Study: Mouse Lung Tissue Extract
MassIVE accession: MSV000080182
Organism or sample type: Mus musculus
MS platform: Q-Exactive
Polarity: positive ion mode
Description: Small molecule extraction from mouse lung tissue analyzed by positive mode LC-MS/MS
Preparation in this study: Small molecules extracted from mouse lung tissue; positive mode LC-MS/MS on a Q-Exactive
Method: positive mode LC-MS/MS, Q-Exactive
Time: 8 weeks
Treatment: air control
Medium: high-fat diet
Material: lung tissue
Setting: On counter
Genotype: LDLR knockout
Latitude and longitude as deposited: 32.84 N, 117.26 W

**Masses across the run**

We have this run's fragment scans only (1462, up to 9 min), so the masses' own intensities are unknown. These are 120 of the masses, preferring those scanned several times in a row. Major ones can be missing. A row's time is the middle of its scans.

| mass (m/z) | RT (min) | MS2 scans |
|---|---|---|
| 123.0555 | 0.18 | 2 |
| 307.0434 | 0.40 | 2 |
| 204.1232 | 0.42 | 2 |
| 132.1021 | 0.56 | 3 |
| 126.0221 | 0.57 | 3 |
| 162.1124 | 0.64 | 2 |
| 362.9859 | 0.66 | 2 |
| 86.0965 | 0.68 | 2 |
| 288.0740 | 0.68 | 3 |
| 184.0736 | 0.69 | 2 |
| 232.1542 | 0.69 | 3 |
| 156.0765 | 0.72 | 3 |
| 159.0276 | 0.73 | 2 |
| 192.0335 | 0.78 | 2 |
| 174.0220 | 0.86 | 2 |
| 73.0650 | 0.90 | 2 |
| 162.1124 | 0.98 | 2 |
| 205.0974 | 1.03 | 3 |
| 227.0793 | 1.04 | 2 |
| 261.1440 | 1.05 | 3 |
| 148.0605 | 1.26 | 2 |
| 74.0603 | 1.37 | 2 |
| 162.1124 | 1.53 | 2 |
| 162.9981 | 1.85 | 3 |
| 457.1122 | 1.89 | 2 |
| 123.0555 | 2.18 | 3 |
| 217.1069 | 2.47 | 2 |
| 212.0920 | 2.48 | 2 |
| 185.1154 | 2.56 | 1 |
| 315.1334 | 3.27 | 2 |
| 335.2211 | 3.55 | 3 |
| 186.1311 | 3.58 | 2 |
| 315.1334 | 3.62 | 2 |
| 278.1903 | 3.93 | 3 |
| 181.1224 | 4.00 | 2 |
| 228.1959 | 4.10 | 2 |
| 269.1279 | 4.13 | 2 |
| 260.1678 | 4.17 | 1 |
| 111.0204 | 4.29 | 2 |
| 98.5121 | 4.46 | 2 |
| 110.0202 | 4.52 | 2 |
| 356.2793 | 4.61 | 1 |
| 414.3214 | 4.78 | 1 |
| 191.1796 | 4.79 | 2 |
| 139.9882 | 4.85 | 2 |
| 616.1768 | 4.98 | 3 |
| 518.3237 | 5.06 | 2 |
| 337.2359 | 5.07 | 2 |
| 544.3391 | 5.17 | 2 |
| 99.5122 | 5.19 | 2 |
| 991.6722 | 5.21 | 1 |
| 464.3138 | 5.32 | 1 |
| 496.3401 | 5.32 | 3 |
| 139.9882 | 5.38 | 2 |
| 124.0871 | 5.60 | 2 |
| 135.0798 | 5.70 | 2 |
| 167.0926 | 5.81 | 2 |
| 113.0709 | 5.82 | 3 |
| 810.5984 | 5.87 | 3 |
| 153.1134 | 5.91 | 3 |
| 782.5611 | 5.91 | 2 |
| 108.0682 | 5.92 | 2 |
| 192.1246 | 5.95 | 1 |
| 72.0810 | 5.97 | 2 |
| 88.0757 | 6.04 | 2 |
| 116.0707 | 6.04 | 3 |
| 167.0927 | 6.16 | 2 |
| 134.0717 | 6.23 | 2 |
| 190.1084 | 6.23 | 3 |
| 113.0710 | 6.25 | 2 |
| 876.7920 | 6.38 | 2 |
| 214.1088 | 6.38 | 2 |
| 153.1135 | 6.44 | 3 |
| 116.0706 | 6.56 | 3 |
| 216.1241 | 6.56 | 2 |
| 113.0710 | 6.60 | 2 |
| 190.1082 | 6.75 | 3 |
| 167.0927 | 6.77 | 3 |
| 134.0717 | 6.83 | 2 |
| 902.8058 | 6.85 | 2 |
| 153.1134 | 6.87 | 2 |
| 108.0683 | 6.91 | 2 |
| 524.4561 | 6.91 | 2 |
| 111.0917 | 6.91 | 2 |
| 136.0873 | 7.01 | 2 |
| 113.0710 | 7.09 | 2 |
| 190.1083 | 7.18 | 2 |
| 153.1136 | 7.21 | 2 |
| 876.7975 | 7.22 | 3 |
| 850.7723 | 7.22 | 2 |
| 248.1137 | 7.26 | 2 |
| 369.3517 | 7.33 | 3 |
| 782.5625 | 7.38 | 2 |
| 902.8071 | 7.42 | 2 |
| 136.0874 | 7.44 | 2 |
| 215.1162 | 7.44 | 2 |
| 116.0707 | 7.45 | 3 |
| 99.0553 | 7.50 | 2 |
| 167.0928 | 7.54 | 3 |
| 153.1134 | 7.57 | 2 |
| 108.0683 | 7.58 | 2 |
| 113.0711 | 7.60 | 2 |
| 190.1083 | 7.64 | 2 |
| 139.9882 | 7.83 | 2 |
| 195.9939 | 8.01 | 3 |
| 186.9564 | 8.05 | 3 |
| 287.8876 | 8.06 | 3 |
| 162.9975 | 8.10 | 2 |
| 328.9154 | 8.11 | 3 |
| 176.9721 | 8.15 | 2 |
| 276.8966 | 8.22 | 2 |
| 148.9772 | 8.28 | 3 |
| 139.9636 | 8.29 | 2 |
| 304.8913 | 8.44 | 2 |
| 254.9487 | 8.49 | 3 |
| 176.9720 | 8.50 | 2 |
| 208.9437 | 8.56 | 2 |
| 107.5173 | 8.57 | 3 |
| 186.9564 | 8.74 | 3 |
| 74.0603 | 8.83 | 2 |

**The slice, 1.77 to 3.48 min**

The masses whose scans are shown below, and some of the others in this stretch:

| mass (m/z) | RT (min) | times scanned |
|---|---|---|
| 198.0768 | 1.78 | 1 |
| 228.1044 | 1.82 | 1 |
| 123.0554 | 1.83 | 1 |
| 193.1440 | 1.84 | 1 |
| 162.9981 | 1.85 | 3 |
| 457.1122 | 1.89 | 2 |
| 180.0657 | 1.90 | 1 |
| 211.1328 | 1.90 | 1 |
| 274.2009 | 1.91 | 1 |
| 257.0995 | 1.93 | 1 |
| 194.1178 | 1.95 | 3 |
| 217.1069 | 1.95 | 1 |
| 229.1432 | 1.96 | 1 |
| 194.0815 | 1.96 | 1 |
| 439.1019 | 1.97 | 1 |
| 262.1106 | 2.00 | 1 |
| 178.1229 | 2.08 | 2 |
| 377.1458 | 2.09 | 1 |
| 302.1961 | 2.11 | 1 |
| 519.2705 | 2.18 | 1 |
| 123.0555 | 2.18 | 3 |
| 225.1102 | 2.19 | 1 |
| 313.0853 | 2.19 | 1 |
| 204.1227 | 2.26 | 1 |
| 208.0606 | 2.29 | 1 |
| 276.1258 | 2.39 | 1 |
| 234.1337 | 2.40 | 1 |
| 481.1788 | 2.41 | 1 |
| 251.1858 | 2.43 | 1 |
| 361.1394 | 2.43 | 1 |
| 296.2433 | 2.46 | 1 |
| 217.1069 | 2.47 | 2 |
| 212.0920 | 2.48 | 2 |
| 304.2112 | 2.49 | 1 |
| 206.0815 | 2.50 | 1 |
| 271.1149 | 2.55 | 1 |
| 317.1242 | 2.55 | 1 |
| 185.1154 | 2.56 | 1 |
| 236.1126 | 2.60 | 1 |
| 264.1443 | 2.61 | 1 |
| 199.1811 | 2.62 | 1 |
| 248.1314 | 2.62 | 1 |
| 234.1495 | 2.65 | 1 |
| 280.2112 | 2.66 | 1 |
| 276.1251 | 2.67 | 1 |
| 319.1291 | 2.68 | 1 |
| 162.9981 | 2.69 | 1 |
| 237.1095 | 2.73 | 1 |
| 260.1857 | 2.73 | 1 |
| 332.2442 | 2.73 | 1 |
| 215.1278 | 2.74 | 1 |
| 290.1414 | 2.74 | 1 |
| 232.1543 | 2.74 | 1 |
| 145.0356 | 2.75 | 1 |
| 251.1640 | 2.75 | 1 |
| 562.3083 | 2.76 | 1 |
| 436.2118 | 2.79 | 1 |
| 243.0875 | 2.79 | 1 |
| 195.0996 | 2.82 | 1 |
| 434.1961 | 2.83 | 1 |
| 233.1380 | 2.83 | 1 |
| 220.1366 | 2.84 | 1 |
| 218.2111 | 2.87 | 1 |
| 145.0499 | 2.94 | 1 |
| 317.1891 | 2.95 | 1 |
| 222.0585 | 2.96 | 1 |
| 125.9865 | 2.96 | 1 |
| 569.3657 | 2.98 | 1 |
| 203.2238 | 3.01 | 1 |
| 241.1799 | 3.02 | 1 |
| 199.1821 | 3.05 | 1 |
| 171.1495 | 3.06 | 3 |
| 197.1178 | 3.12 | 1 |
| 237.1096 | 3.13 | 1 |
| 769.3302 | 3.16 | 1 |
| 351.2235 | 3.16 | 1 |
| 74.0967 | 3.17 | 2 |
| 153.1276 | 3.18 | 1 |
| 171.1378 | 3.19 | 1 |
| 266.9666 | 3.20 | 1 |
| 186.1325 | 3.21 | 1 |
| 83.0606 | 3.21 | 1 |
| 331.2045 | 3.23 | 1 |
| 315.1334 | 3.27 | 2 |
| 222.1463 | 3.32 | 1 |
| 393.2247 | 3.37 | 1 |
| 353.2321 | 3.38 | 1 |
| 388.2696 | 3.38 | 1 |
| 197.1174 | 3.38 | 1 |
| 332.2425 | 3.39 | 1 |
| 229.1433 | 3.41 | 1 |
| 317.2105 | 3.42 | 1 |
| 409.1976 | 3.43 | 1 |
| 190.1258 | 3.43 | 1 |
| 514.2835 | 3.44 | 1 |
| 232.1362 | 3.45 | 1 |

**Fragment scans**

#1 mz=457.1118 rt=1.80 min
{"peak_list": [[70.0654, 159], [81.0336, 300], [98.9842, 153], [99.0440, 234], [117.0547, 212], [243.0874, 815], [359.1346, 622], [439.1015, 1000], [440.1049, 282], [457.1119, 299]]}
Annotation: Putatively flavin mononucleotide (C17H21N4O9P, [M+H]+): Cc1cc2nc3c(=O)[nH]c(=O)nc-3n(CC(O)C(O)C(O)COP(=O)(O)O)c2cc1C. (Nucleosides, nucleotides, and analogues / Flavin nucleotides).
Annotated peaks: 70.0654 = C4H8N+; 81.0336 = C5H5O+; 98.9842 = H4O4P+; 99.0440 = C5H7O2+; 117.0547 = C5H9O3+; 359.1346 = C17H19N4O5+; 439.1015 = C17H20N4O8P+; 457.1119 = C17H22N4O9P+ (precursor)

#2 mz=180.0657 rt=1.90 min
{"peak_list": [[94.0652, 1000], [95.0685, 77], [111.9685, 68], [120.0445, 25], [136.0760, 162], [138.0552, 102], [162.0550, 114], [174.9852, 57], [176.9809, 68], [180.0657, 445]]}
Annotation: 4-Acetamidobenzoic acid, C9H9NO3, [M+H]+, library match (level 2). SMILES CC(=O)Nc1ccc(C(=O)O)cc1. Compound class: Benzene and substituted derivatives.
Annotated peaks: 94.0652 = C6H8N+; 120.0445 = C7H6NO+; 136.0760 = C8H10NO+; 138.0552 = C7H8NO2+; 162.0550 = C9H8NO2+; 180.0657 = C9H10NO3+ (precursor)

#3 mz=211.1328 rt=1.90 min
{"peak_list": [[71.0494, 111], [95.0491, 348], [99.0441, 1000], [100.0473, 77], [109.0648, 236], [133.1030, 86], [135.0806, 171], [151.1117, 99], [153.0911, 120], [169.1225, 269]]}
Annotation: Composition C12H19O3+; not identified further. Estimated probability 1.00.
Annotated peaks: 71.0494 = C4H7O+; 95.0491 = C6H7O+; 99.0441 = C5H7O2+; 109.0648 = C7H9O+; 135.0806 = C9H11O+; 151.1117 = C10H15O+; 153.0911 = C9H13O2+; 169.1225 = C10H17O2+

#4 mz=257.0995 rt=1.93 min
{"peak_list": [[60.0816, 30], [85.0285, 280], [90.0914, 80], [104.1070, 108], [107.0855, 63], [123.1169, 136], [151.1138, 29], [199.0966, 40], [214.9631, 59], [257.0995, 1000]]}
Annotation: C10H18NaO6+; most likely C10H18O6 as [M+Na]+. No structure assigned. This ion alone may not settle the call. Estimated probability 0.93.
Annotated peaks: 85.0285 = C4H5O2+; 107.0855 = C8H11+; 199.0966 = C10H15O4+; 257.0995 = C10H18NaO6+ (precursor)

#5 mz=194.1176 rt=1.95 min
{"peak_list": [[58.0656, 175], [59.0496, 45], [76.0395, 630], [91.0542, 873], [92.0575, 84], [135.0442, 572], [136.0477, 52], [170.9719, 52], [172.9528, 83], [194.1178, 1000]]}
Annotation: Composition C11H16NO2+; not identified further. Estimated probability 1.00.
Annotated peaks: 58.0656 = C3H8N+; 59.0496 = C3H7O+; 76.0395 = C2H6NO2+; 91.0542 = C7H7+; 135.0442 = C8H7O2+; 194.1178 = C11H16NO2+ (precursor)

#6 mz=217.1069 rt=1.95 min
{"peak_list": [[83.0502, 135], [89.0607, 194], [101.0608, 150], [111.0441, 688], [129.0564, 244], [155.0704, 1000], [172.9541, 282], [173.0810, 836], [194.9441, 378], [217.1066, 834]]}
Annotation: Composition C10H17O5+; not identified further. This ion alone may not settle the call. Estimated probability 0.98.
Annotated peaks: 83.0502 = C5H7O+; 89.0607 = C4H9O2+; 101.0608 = C5H9O2+; 111.0441 = C6H7O2+; 155.0704 = C8H11O3+; 173.0810 = C8H13O4+; 217.1066 = C10H17O5+ (precursor)

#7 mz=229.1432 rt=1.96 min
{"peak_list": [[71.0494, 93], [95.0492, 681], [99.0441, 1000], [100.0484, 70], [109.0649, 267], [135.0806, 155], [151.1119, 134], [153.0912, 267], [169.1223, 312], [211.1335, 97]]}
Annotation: Composition C12H21O4+; not identified further. Estimated probability 1.00.
Annotated peaks: 71.0494 = C4H7O+; 95.0492 = C6H7O+; 99.0441 = C5H7O2+; 109.0649 = C7H9O+; 135.0806 = C9H11O+; 151.1119 = C10H15O+; 153.0912 = C9H13O2+; 169.1223 = C10H17O2+; 211.1335 = C12H19O3+

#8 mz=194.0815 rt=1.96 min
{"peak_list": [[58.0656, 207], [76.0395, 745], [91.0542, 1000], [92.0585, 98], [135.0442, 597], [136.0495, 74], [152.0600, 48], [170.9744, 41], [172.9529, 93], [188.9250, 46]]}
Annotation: Phenylacetylglycine, O=C(O)CNC(=O)Cc1ccccc1; C10H11NO3, [M+H]+. No standard was run. Estimated probability 0.91. Likely class: Carboxylic acids and derivatives.
Candidates for C10H11NO3 [M+H]+, with the chance of each: 91% Phenylacetylglycine, O=C(O)CNC(=O)Cc1ccccc1; 9% not listed
Annotated peaks: 58.0656 = C3H8N+; 76.0395 = C2H6NO2+; 91.0542 = C7H7+ benzyl/tropylium; 135.0442 = C8H7O2+

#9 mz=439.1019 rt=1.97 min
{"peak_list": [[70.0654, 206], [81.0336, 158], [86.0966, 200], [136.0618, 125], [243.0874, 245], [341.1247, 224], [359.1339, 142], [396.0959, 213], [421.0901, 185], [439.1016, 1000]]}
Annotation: Elutes with scan 1, and the two masses fit one molecule, C17H21N4O9P, as [M+H]+ there and [M+H-H2O]+ here. The ion is then C17H20N4O8P+.
Candidates, with the chance of each: 17% Cc1cc2nc3c(O)nc(=O)nc-3n(CC(O)C(O)C3COP(=O)(O)O3)c2cc1C as [M+H]+; 4% flavin mononucleotide, Cc1cc2nc3c(O)nc(=O)nc-3n(CC(O)C(O)C(O)COP(=O)(O)O)c2cc1C as [M+H-H2O]+; 79% not listed
Annotated peaks: 70.0654 = C4H8N+; 81.0336 = C5H5O+; 86.0966 = C5H12N+; 341.1247 = C17H17N4O4+; 359.1339 = C17H19N4O5+; 396.0959 = C16H19N3O7P+; 421.0901 = C17H18N4O7P+; 439.1016 = C17H20N4O8P+ (precursor)

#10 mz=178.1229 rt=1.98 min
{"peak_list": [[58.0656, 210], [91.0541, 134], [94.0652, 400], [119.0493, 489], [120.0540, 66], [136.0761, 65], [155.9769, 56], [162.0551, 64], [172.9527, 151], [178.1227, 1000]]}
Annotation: C11H16NO+; most likely C11H15NO as [M+H]+. No structure assigned. Estimated probability 0.94.
Candidates for C11H15NO [M+H]+, with the chance of each: 10% N-(4-propan-2-ylphenyl)acetamide, CC(=O)Nc1ccc(C(C)C)cc1; 7% 3-methyl-N-phenylbutanamide, CC(C)CC(=O)Nc1ccccc1; 4% 4-methyl-N-propan-2-ylbenzamide, Cc1ccc(C(=O)NC(C)C)cc1; 79% not listed
Annotated peaks: 58.0656 = C3H8N+; 91.0541 = C7H7+; 94.0652 = C6H8N+; 119.0493 = C8H7O+; 136.0761 = C8H10NO+; 178.1227 = C11H16NO+ (precursor)

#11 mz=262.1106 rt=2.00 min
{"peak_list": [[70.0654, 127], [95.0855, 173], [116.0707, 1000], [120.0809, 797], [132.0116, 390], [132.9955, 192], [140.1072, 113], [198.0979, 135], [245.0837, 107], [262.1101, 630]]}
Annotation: C11H20NO4S+; most likely C11H19NO4S as [M+H]+. No structure assigned. Estimated probability 0.92. Likely class: Carboxylic acids and derivatives.
Candidates for C11H19NO4S [M+H]+, with the chance of each: 15% O=C(O)CCCCCCC1NC(C(=O)O)CS1 (in silico); 85% not listed
Annotated peaks: 70.0654 = C4H8N+; 95.0855 = C7H11+; 116.0707 = C5H10NO2+; 120.0809 = C8H10N+; 132.0116 = C4H6NO2S+; 132.9955 = C4H5O3S+; 140.1072 = C8H14NO+; 245.0837 = C11H17O4S+; 262.1101 = C11H20NO4S+ (precursor)

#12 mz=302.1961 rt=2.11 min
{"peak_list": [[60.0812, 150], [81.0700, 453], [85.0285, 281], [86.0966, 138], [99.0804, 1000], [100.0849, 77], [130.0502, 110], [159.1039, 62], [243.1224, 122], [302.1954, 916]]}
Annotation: C15H28NO5+; most likely C15H27NO5 as [M+H]+. No structure assigned. Estimated probability 0.74.
Candidates for C15H27NO5 [M+H]+, with the chance of each: 12% CC1CCCC(CC(=O)OC(CC(=O)[O-])C[N+](C)(C)C)O1 (in silico); 88% not listed
Annotated peaks: 60.0812 = C3H10N+; 81.0700 = C6H9+; 85.0285 = C4H5O2+; 86.0966 = C5H12N+; 99.0804 = C6H11O+; 130.0502 = C5H8NO3+; 243.1224 = C12H19O5+; 302.1954 = C15H28NO5+ (precursor)

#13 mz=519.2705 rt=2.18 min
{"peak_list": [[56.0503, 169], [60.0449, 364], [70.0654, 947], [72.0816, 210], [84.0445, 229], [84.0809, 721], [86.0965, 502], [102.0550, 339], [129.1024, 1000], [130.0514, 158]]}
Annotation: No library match. No formula scored well. Small ions: 102.0550 C4H8NO2+, 86.0965 C5H12N+, 84.0809 C5H10N+, 84.0445 C4H6NO+, 72.0816 C4H10N+, 70.0654 C4H8N+, 60.0449 C2H6NO+, 56.0503 C3H6N+.

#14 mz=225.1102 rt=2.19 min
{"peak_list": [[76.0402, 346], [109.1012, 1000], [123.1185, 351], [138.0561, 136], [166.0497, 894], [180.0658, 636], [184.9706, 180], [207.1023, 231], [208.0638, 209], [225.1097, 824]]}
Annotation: Best ion formula, uncertain: C10H18NaO4+. The call may need more than this one scan. Much of the strong signal is not assigned to this ion.

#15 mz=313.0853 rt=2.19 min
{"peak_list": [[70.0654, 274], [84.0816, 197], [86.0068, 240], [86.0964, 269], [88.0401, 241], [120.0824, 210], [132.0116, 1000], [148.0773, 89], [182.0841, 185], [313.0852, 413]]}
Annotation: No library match. Tentative formulas, best first: C13H17N2O5S+ 0.38. Small ions: 88.0401 C3H6NO2+, 86.0964 C5H12N+, 84.0816 C5H10N+, 70.0654 C4H8N+.

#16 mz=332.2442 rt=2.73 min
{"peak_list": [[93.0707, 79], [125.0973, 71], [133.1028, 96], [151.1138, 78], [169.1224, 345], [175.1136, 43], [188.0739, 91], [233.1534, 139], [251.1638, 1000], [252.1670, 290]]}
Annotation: C17H34NO5+; most likely C17H30O5 as [M+NH4]+. No structure assigned. Estimated probability 0.81.
Candidates for C17H30O5 [M+NH4]+, with the chance of each: 10% CCOC(=O)C=C(C)CCC(O)C1(C)CCC(C(C)(C)O)O1; 90% not listed
Annotated peaks: 93.0707 = C7H9+; 125.0973 = C8H13O+; 169.1224 = C10H17O2+; 233.1534 = C15H21O2+; 251.1638 = C15H23O3+

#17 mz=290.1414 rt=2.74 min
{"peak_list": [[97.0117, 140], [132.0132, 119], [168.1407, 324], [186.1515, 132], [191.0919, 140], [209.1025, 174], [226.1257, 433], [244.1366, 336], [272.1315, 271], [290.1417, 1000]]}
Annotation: C13H24NO4S+; most likely C13H23NO4S as [M+H]+. No structure assigned. Estimated probability 0.86. Likely class: Carboxylic acids and derivatives. A better scan would help confirm this.
Candidates for C13H23NO4S [M+H]+, with the chance of each: 15% O=C(O)CCCCCCCCC1NC(C(=O)O)CS1 (in silico); 85% not listed
Annotated peaks: 97.0117 = C5H5S+; 226.1257 = C12H20NOS+; 244.1366 = C12H22NO2S+; 272.1315 = C13H22NO3S+; 290.1417 = C13H24NO4S+ (precursor)

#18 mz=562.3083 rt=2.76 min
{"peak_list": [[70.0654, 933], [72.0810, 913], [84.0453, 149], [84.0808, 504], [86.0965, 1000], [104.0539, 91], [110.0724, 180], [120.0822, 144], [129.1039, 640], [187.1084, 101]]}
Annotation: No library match. No formula scored well. Small ions: 86.0965 C5H12N+, 84.0808 C5H10N+, 84.0453 C4H6NO+, 72.0810 C4H10N+, 70.0654 C4H8N+.

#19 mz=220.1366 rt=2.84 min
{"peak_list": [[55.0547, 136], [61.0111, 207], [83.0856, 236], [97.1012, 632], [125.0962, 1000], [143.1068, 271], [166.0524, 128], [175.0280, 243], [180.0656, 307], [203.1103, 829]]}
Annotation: Best ion formula, uncertain: C10H22NO2S+. Estimated probability 0.65.
Annotated peaks: 55.0547 = C4H7+; 61.0111 = C2H5S+; 83.0856 = C6H11+; 97.1012 = C7H13+; 125.0962 = C8H13O+; 143.1068 = C8H15O2+; 203.1103 = C10H19O2S+

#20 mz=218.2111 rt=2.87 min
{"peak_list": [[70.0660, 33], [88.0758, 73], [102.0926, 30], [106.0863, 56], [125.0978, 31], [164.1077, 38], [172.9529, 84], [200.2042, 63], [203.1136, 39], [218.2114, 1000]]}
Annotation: Composition C12H28NO2+; not identified further.

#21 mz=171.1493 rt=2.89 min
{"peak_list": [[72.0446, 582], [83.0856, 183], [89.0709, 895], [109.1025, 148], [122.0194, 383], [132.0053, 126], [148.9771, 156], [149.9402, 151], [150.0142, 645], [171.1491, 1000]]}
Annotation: Tentatively 3-Cyclohexyl-1,1-dimethylurea, CN(C)C(=O)NC1CCCCC1 (C9H18N2O, [M+H]+). Estimated probability 0.61.
Candidates for C9H18N2O [M+H]+, with the chance of each: 61% 3-Cyclohexyl-1,1-dimethylurea, CN(C)C(=O)NC1CCCCC1; 39% not listed
Annotated peaks: 72.0446 = C3H6NO+; 83.0856 = C6H11+; 89.0709 = C3H9N2O+; 171.1491 = C9H19N2O+ (precursor)

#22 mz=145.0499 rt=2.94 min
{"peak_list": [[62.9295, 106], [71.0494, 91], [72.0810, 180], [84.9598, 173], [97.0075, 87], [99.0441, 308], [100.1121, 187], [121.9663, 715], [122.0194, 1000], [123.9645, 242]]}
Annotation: Composition C6H9O4+; not identified further. Much of the strong signal is not assigned to this ion.

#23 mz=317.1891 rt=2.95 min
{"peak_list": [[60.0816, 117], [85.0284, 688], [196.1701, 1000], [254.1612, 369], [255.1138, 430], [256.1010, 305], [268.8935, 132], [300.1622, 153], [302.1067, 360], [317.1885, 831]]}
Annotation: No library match. No formula scored well. Neutral losses: NH3 to 300.1622. Small ions: 85.0284 C4H5O2+, 60.0816 C3H10N+.

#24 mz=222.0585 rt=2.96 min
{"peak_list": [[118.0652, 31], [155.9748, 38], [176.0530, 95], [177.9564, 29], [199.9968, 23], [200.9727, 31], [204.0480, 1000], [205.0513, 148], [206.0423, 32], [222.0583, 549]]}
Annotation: C11H12NO2S+; most likely C11H11NO2S as [M+H]+. No structure assigned. Estimated probability 0.89.
Annotated peaks: 176.0530 = C10H10NS+; 204.0480 = C11H10NOS+; 222.0583 = C11H12NO2S+ (precursor)

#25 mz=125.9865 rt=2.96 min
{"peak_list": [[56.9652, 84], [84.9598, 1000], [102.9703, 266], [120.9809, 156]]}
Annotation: Likely calcium adduct ion: CaC3H4NO2+. Estimated probability 0.65.

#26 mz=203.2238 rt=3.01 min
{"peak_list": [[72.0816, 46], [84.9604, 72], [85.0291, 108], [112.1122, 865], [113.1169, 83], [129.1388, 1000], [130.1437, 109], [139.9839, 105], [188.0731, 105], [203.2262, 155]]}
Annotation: Spermine, NCCCNCCCCNCCCN; C10H26N4, [M+H]+. No standard was run. Much of the strong signal is not assigned to this ion.

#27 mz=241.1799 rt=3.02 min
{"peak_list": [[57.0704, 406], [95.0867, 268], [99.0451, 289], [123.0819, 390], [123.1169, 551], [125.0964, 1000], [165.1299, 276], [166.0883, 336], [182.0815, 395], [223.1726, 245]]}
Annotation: C14H25O3+; most likely C14H24O3 as [M+H]+. No structure assigned. Estimated probability 0.86.
Annotated peaks: 57.0704 = C4H9+; 95.0867 = C7H11+; 99.0451 = C5H7O2+; 123.1169 = C9H15+; 125.0964 = C8H13O+

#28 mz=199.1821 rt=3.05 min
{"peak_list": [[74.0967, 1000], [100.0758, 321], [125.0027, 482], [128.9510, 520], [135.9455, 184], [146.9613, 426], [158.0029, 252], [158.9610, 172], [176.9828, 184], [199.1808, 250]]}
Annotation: C11H23N2O+; most likely C11H22N2O as [M+H]+. No structure assigned. Much of the strong signal is not assigned to this ion.

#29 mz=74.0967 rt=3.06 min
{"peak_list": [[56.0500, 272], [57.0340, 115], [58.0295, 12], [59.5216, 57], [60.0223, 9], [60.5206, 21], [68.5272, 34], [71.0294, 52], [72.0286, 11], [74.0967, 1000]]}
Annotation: Best ion formula, uncertain: C4H12N+. A better scan would help confirm this.

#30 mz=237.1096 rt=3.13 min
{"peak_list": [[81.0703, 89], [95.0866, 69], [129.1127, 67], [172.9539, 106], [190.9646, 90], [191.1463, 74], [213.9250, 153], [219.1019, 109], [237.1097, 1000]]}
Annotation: Best ion formula, uncertain: C11H18NaO4+. This ion alone may not settle the call.

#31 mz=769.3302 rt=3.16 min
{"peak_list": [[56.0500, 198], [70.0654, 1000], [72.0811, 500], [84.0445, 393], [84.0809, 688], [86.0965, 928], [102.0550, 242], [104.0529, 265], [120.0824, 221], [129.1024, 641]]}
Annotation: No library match. No formula scored well. Small ions: 102.0550 C4H8NO2+, 86.0965 C5H12N+, 84.0809 C5H10N+, 84.0445 C4H6NO+, 72.0811 C4H10N+, 70.0654 C4H8N+, 56.0500 C3H6N+.

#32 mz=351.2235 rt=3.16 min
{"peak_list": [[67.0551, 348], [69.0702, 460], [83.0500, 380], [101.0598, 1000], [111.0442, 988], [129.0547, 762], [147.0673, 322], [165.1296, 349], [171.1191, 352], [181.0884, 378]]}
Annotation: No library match. Tentative formulas, best first: C14H31N4O6+ 0.09. Small ions: 83.0500 C5H7O+, 69.0702 C5H9+, 67.0551 C5H7+.

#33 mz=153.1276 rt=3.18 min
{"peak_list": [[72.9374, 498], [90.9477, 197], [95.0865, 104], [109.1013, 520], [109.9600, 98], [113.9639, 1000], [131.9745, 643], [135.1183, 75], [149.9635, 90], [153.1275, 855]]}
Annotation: Composition C10H17O+; not identified further. Much of the strong signal is not assigned to this ion.

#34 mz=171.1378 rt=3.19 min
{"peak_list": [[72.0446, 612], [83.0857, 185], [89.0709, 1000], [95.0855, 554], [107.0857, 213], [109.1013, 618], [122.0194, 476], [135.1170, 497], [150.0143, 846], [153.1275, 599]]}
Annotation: Composition C10H19O2+; not identified further.

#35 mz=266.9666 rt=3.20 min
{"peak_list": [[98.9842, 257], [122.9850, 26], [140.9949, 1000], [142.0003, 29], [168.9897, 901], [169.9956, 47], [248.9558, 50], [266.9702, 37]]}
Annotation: [M+H]+ of C3H8O10P2, probably 2,3-Bisphosphoglyceric acid, O=C(O)C(COP(=O)(O)O)OP(=O)(O)O. Estimated probability 0.77. Likely class: Organic phosphonic acids and derivatives.
Candidates for C3H8O10P2 [M+H]+, with the chance of each: 77% 2,3-Bisphosphoglyceric acid, O=C(O)C(COP(=O)(O)O)OP(=O)(O)O; 9% 1,3-Bisphosphoglyceric acid, O=C(OP(=O)(O)O)C(O)COP(=O)(O)O; 3% (1,2-dihydroxy-3-oxo-3-phosphonooxypropyl)phosphonic acid, O=C(OP(=O)(O)O)C(O)C(O)P(=O)(O)O; 11% not listed
Annotated peaks: 98.9842 = H4O4P+; 140.9949 = C2H6O5P+; 168.9897 = C3H6O6P+; 248.9558 = C3H7O9P2+

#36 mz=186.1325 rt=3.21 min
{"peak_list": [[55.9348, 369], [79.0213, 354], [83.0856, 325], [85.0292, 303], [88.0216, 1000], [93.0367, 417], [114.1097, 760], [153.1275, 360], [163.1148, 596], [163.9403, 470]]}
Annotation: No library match. No formula scored well. Small ions: 83.0856 C6H11+.

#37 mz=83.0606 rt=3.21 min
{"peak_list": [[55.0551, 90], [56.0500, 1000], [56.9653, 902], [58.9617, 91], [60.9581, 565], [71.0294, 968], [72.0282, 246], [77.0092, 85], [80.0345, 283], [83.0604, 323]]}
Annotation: Best ion formula, uncertain: C4H7N2+. The call may need more than this one scan. Much of the strong signal is not assigned to this ion.

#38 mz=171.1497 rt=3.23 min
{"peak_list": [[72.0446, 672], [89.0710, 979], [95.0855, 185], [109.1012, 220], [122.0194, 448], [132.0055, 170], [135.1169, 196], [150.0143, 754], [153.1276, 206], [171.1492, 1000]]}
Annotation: Tentatively 3-Cyclohexyl-1,1-dimethylurea, CN(C)C(=O)NC1CCCCC1 (C9H18N2O, [M+H]+). Estimated probability 0.60.
Candidates for C9H18N2O [M+H]+, with the chance of each: 60% 3-Cyclohexyl-1,1-dimethylurea, CN(C)C(=O)NC1CCCCC1; 40% not listed
Annotated peaks: 72.0446 = C3H6NO+; 89.0710 = C3H9N2O+; 95.0855 = C7H11+; 109.1012 = C8H13+; 171.1492 = C9H19N2O+ (precursor)

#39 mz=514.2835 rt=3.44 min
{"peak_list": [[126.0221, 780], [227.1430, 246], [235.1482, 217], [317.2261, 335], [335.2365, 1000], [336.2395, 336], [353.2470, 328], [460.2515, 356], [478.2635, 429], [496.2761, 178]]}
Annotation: Tentatively 7-oxo-taurodeoxycholate, CC(CCC(=O)NCCS(=O)(=O)O)C1CCC2C3C(=O)CC4CC(O)CCC4(C)C3CC(O)C12C (C26H43NO7S, [M+H]+). Estimated probability 0.54. Likely class: Steroids and steroid derivatives.
Candidates for C26H43NO7S [M+H]+, with the chance of each: 54% 7-oxo-taurodeoxycholate, CC(CCC(=O)NCCS(=O)(=O)O)C1CCC2C3C(=O)CC4CC(O)CCC4(C)C3CC(O)C12C; 46% not listed
Annotated peaks: 126.0221 = C2H8NO3S+; 227.1430 = C16H19O+; 235.1482 = C18H19+; 317.2261 = C24H29+; 335.2365 = C24H31O+; 353.2470 = C24H33O2+; 460.2515 = C26H38NO4S+; 478.2635 = C26H40NO5S+; 496.2761 = C26H42NO6S+

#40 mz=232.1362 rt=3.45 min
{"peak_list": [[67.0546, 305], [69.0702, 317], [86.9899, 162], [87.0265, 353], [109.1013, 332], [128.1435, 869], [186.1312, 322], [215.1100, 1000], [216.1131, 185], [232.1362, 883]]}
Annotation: Tentatively 2-heptyl-1,3-thiazolidine-4-carboxylic acid, CCCCCCCC1NC(C(=O)O)CS1 (C11H21NO2S, [M+H]+). Estimated probability 0.70. Likely class: Carboxylic acids and derivatives.
Candidates for C11H21NO2S [M+H]+, with the chance of each: 70% 2-heptyl-1,3-thiazolidine-4-carboxylic acid, CCCCCCCC1NC(C(=O)O)CS1; 3% 2-heptan-3-yl-1,3-thiazolidine-4-carboxylic acid, CCCCC(CC)C1NC(C(=O)O)CS1; 27% not listed
Annotated peaks: 67.0546 = C5H7+; 69.0702 = C5H9+; 86.9899 = C3H3OS+; 87.0265 = C4H7S+; 109.1013 = C8H13+; 128.1435 = C8H18N+; 186.1312 = C10H20NS+; 215.1100 = C11H19O2S+; 232.1362 = C11H22NO2S+ (precursor)

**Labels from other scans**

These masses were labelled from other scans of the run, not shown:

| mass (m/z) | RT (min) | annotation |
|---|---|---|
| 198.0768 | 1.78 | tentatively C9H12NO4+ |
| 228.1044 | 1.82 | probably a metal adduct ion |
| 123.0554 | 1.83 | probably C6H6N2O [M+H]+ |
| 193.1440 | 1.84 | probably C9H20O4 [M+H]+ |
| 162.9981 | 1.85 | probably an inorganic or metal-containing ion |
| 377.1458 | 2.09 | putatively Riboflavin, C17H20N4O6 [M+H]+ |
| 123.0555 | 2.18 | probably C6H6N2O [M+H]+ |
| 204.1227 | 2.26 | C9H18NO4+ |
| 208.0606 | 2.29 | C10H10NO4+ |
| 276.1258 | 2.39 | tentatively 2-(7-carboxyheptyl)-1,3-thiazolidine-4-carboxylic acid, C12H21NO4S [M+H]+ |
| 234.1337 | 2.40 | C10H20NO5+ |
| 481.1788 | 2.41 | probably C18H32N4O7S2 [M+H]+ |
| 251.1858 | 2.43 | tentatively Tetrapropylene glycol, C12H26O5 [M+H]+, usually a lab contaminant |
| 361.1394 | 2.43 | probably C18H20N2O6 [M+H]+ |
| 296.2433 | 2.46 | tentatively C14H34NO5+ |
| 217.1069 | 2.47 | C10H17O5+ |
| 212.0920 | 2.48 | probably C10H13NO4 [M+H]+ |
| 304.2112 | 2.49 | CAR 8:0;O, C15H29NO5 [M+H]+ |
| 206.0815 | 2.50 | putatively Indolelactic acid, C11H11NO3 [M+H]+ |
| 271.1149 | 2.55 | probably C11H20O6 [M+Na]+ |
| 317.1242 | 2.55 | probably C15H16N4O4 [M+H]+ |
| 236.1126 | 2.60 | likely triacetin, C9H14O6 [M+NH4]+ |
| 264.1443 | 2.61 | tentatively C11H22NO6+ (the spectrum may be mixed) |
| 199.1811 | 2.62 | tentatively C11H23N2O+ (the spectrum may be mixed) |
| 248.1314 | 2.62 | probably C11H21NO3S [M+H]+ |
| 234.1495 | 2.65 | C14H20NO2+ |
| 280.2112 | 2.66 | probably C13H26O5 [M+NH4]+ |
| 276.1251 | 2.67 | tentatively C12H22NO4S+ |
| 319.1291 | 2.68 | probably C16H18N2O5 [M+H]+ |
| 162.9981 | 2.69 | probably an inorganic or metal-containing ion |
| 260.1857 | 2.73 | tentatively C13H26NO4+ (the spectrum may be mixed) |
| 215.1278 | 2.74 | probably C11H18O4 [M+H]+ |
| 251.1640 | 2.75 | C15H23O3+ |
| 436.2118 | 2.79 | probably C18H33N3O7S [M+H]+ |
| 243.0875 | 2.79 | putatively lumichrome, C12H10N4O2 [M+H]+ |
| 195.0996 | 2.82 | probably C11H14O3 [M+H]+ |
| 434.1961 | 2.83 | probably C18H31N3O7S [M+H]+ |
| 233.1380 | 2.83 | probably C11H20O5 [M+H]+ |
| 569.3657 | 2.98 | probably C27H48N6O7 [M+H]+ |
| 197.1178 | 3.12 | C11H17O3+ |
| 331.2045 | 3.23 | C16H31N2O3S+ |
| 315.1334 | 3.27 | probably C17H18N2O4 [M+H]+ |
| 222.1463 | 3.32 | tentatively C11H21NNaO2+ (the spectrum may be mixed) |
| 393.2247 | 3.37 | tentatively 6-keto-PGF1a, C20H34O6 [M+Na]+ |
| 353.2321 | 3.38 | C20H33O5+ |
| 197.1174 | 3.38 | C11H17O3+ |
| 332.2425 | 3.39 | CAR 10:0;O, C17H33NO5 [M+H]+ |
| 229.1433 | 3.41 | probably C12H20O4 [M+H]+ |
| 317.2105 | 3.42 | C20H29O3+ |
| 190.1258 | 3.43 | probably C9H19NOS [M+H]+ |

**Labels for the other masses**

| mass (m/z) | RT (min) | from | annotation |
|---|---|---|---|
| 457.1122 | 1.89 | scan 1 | putatively flavin mononucleotide, C17H21N4O9P [M+H]+ |
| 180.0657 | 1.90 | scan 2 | putatively 4-Acetamidobenzoic acid, C9H9NO3 [M+H]+ |
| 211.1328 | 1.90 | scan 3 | C12H19O3+ |
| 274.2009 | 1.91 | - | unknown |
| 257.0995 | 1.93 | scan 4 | probably C10H18O6 [M+Na]+ |
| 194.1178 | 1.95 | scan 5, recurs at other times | C11H16NO2+ (perhaps background, or a peak's tail) |
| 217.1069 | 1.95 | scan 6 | probably C10H17O5+ |
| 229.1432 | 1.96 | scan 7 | C12H21O4+ |
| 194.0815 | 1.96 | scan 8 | Phenylacetylglycine, C10H11NO3 [M+H]+ |
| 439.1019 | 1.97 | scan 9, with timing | probably [M+H-H2O]+ of the molecule that gives 457.1122 (putatively flavin mononucleotide) |
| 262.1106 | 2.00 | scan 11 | probably C11H19NO4S [M+H]+ |
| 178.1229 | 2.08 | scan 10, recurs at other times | probably C11H15NO [M+H]+ (perhaps background, or a peak's tail) |
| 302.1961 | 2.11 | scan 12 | probably C15H27NO5 [M+H]+ |
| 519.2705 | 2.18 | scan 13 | unknown |
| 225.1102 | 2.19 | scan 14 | tentatively C10H18NaO4+ (the spectrum may be mixed) |
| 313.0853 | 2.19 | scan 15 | unknown |
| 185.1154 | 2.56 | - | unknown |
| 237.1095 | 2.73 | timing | probably [M+Na]+ of the molecule that gives 215.1278 (C11H18O4) |
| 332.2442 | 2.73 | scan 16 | probably C17H30O5 [M+NH4]+ |
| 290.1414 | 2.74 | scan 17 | probably C13H23NO4S [M+H]+ |
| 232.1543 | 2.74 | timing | probably [M+NH4]+ of the molecule that gives 215.1278 (C11H18O4) |
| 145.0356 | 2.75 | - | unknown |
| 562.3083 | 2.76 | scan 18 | unknown |
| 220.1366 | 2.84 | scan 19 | tentatively C10H22NO2S+ |
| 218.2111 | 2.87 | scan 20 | probably C12H28NO2+ |
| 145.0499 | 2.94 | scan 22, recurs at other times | probably C6H9O4+ (the spectrum may be mixed) (perhaps background, or a peak's tail) |
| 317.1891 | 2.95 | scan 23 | unknown |
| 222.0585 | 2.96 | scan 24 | probably C11H11NO2S [M+H]+ |
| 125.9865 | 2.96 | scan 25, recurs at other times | probably a calcium adduct ion (perhaps background, or a peak's tail) |
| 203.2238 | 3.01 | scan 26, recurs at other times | likely Spermine, C10H26N4 [M+H]+ (the spectrum may be mixed) (perhaps background, or a peak's tail) |
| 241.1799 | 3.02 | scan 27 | probably C14H24O3 [M+H]+ |
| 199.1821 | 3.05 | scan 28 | probably C11H22N2O [M+H]+ (the spectrum may be mixed) |
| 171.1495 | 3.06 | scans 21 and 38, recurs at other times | tentatively 3-Cyclohexyl-1,1-dimethylurea, C9H18N2O [M+H]+ (perhaps background, or a peak's tail) |
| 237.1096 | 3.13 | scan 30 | tentatively C11H18NaO4+ |
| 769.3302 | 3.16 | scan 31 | unknown |
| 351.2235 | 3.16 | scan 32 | unknown |
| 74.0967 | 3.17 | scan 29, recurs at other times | tentatively C4H12N+ (perhaps background, or a peak's tail) |
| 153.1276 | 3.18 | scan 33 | probably C10H17O+ (the spectrum may be mixed) |
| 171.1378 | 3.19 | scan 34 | probably C10H19O2+ |
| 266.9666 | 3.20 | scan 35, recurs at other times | likely 2,3-Bisphosphoglyceric acid, C3H8O10P2 [M+H]+ (perhaps background, or a peak's tail) |
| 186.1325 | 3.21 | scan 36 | unknown |
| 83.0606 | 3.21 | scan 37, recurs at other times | tentatively C4H7N2+ (the spectrum may be mixed) (perhaps background, or a peak's tail) |
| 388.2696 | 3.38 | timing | probably [M+NH4]+ of the molecule that gives 393.2247 (tentatively 6-keto-PGF1a) |
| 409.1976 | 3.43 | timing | probably [M+K]+ of the molecule that gives 393.2247 (tentatively 6-keto-PGF1a) |
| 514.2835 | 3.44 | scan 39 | tentatively 7-oxo-taurodeoxycholate, C26H43NO7S [M+H]+ |
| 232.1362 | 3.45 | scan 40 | tentatively 2-heptyl-1,3-thiazolidine-4-carboxylic acid, C11H21NO2S [M+H]+ |

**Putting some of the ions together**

- At 1.89 min, 2 masses probably come from one molecule, putatively flavin mononucleotide (C17H21N4O9P): 457.1122 [M+H]+ and 439.1019 [M+H-H2O]+.
- At 2.74 min, 3 masses probably come from one molecule, C11H18O4: 215.1278 [M+H]+, 237.1095 [M+Na]+ and 232.1543 [M+NH4]+.
- At 3.37 min, 3 masses probably come from one molecule, tentatively 6-keto-PGF1a (C20H34O6): 393.2247 [M+Na]+, 388.2696 [M+NH4]+ and 409.1976 [M+K]+.